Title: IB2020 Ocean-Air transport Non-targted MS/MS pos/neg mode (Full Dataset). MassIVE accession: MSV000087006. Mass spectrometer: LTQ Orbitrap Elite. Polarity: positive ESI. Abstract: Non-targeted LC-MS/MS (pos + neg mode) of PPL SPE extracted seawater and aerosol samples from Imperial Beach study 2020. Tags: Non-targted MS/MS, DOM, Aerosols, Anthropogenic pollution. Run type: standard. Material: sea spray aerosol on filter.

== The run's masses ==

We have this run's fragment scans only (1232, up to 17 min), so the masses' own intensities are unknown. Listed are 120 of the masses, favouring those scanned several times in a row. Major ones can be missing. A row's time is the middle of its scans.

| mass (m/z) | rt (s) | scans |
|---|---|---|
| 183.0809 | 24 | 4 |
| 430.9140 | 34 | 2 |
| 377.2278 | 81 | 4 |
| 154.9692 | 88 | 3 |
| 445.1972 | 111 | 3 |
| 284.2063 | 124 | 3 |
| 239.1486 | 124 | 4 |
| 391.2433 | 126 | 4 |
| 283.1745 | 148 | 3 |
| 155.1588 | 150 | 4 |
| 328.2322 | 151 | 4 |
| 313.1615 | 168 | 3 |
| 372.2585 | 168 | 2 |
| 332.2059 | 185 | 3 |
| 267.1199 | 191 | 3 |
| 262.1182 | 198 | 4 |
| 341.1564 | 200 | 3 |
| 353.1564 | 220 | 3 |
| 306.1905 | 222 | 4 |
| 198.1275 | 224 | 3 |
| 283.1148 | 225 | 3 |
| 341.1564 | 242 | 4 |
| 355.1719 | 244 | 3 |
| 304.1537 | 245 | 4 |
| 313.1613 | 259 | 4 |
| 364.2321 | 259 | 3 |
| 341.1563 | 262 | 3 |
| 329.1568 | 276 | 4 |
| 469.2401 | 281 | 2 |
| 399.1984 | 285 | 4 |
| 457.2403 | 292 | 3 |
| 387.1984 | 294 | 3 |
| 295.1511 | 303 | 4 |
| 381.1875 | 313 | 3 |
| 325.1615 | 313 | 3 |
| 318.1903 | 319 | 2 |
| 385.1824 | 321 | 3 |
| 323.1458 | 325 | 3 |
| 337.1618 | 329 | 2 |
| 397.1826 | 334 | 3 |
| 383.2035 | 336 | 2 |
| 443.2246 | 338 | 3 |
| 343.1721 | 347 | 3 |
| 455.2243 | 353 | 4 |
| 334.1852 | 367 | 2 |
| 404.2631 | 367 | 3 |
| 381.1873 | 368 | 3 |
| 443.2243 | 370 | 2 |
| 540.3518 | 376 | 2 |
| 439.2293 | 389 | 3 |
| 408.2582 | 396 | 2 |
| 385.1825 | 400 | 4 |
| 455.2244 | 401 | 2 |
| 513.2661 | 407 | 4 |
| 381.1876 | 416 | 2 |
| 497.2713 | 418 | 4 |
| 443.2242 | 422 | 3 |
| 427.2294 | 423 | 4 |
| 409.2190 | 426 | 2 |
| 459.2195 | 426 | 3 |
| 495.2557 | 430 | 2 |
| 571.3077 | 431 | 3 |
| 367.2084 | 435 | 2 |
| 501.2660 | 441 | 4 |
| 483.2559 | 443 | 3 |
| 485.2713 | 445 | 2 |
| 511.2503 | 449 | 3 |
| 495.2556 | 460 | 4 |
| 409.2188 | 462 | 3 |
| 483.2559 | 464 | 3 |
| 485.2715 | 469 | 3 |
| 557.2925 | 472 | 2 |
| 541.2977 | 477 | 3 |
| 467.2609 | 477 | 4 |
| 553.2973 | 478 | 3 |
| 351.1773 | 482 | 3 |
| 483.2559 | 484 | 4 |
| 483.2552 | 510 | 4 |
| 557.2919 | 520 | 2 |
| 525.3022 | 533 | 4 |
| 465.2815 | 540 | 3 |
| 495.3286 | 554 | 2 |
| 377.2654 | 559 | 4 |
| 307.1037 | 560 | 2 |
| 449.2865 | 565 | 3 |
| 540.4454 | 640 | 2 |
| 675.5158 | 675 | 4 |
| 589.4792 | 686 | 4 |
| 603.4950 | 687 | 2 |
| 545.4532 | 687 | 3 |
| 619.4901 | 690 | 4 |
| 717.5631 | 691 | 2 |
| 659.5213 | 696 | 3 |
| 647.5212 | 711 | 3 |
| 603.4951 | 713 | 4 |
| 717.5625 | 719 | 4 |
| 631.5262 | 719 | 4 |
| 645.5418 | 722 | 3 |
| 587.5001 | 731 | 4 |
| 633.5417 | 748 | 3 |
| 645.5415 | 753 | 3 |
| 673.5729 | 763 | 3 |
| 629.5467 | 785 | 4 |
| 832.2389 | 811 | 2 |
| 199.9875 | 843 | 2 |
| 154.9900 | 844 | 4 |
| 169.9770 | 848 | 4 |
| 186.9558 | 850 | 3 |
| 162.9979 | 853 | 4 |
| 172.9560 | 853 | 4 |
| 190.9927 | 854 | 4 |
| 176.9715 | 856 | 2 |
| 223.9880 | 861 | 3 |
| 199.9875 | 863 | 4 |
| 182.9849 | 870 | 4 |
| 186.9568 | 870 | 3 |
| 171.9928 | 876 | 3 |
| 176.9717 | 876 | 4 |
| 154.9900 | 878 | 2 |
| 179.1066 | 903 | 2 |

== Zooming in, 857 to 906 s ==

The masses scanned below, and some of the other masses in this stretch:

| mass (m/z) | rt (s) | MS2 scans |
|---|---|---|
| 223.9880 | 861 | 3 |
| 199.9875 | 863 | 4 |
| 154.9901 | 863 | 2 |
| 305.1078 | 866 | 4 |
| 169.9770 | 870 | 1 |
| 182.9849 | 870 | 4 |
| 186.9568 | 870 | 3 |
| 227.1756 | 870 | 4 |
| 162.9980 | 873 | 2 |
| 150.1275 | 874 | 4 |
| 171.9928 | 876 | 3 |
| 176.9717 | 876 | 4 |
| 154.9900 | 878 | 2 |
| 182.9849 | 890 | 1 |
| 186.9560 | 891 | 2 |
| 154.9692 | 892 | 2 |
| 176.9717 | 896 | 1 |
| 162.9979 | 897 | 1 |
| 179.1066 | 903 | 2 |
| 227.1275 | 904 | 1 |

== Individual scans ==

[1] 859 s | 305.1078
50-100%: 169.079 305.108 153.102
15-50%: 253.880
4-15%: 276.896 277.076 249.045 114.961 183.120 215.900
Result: [M+H]+ of C12H21N2O3PS: diazinon, CCOP(=S)(OCC)Oc1cc(C)nc(C(C)C)n1. Class: Carboxylic acids and derivatives.
Structure candidates for C12H21N2O3PS [M+H]+, most likely first: diazinon, CCOP(=S)(OCC)Oc1cc(C)nc(C(C)C)n1, p=0.91 | not listed, p=0.09
Fragment ions: 114.961 H4O3PS+ (loss of C12H18N2) | 169.079 C8H13N2S+ (loss of C4H9O3P) | 183.120 C11H19S+ (loss of CH3N2O3P) | 249.045 C8H14N2O3PS+ (loss of C4H8) | 277.076 C10H18N2O3PS+ (loss of C2H4) | 305.108 C12H22N2O3PS+ precursor

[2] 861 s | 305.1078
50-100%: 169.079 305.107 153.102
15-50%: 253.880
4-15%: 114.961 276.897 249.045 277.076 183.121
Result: [M+H]+ of C12H21N2O3PS: diazinon, CCOP(=S)(OCC)Oc1cc(C)nc(C(C)C)n1. Class: Carboxylic acids and derivatives.
Structure candidates for C12H21N2O3PS [M+H]+, most likely first: diazinon, CCOP(=S)(OCC)Oc1cc(C)nc(C(C)C)n1, p=0.92 | not listed, p=0.08
Fragment ions: 114.961 H4O3PS+ (loss of C12H18N2) | 169.079 C8H13N2S+ (loss of C4H9O3P) | 249.045 C8H14N2O3PS+ (loss of C4H8) | 277.076 C10H18N2O3PS+ (loss of C2H4) | 305.107 C12H22N2O3PS+ precursor

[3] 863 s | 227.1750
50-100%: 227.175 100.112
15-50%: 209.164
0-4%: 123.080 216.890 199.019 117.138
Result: Composition C12H23N2O2+; not identified further.
Fragment ions: 100.112 C6H14N+ (loss of C6H9NO2) | 123.080 C8H11O+ (loss of C4H12N2O) | 209.164 C12H21N2O+ (loss of H2O) | 227.175 C12H23N2O2+ precursor

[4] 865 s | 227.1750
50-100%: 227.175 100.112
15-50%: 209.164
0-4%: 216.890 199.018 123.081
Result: Composition C12H23N2O2+; not identified further.
Fragment ions: 100.112 C6H14N+ (loss of C6H9NO2) | 209.164 C12H21N2O+ (loss of H2O) | 227.175 C12H23N2O2+ precursor

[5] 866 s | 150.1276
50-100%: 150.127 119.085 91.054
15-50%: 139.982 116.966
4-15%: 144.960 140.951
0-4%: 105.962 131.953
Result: Composition C10H16N+; not identified further. Class: Benzene and substituted derivatives.
Fragment ions: 91.054 C7H7+ (loss of C3H9N) | 119.085 C9H11+ (loss of CH5N) | 150.127 C10H16N+ precursor

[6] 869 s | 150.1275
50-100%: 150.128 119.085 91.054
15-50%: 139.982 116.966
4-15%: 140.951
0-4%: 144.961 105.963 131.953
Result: Composition C10H16N+; not identified further. Class: Benzene and substituted derivatives.
Fragment ions: 91.054 C7H7+ (loss of C3H9N) | 119.085 C9H11+ (loss of CH5N) | 150.128 C10H16N+ precursor

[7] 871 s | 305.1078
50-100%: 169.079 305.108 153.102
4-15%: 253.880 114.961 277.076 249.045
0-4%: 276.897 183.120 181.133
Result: [M+H]+ of C12H21N2O3PS: diazinon, CCOP(=S)(OCC)Oc1cc(C)nc(C(C)C)n1. Class: Carboxylic acids and derivatives.
Structure candidates for C12H21N2O3PS [M+H]+, most likely first: diazinon, CCOP(=S)(OCC)Oc1cc(C)nc(C(C)C)n1, p=0.93 | not listed, p=0.07
Fragment ions: 114.961 H4O3PS+ (loss of C12H18N2) | 169.079 C8H13N2S+ (loss of C4H9O3P) | 249.045 C8H14N2O3PS+ (loss of C4H8) | 277.076 C10H18N2O3PS+ (loss of C2H4) | 305.108 C12H22N2O3PS+ precursor

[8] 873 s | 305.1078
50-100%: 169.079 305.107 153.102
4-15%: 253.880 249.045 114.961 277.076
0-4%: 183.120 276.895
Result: [M+H]+ of C12H21N2O3PS: diazinon, CCOP(=S)(OCC)Oc1cc(C)nc(C(C)C)n1. Class: Carboxylic acids and derivatives.
Structure candidates for C12H21N2O3PS [M+H]+, most likely first: diazinon, CCOP(=S)(OCC)Oc1cc(C)nc(C(C)C)n1, p=0.93 | not listed, p=0.07
Fragment ions: 114.961 H4O3PS+ (loss of C12H18N2) | 169.079 C8H13N2S+ (loss of C4H9O3P) | 249.045 C8H14N2O3PS+ (loss of C4H8) | 277.076 C10H18N2O3PS+ (loss of C2H4) | 305.107 C12H22N2O3PS+ precursor

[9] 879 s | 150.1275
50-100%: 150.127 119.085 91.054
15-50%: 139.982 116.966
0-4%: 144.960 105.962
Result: Composition C10H16N+; not identified further. Class: Benzene and substituted derivatives.
Fragment ions: 91.054 C7H7+ (loss of C3H9N) | 119.085 C9H11+ (loss of CH5N) | 150.127 C10H16N+ precursor

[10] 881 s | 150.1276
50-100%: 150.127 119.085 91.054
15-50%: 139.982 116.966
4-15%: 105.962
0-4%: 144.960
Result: Composition C10H16N+; not identified further. Class: Benzene and substituted derivatives.
Fragment ions: 91.054 C7H7+ (loss of C3H9N) | 119.085 C9H11+ (loss of CH5N) | 150.127 C10H16N+ precursor

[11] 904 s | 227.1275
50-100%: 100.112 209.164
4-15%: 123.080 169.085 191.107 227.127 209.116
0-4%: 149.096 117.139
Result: Best ion formula, uncertain: C12H19O4+. This ion alone may not settle the call. Much of the strong signal is not assigned to this ion.

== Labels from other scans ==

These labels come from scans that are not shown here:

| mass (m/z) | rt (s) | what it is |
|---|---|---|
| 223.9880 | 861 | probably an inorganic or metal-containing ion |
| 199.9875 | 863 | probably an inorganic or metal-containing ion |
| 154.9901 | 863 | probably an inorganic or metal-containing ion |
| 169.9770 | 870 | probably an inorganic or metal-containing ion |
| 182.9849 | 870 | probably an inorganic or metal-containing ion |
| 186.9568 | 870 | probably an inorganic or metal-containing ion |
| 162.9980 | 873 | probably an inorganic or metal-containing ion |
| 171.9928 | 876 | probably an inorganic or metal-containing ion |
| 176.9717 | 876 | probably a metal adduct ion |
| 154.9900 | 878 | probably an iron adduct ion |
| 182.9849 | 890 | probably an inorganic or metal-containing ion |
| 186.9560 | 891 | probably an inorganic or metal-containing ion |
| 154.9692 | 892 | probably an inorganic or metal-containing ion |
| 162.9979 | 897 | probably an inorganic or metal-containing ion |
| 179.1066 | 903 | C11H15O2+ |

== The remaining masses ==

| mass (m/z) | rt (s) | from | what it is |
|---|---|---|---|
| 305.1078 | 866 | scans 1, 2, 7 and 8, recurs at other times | diazinon, C12H21N2O3PS [M+H]+ (perhaps background, or a peak's tail) |
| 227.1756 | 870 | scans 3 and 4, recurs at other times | C12H23N2O2+ (perhaps background, or a peak's tail) |
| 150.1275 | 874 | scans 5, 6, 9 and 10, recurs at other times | C10H16N+ (perhaps background, or a peak's tail) |
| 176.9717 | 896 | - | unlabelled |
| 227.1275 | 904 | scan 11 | tentatively C12H19O4+ (the spectrum may be mixed) |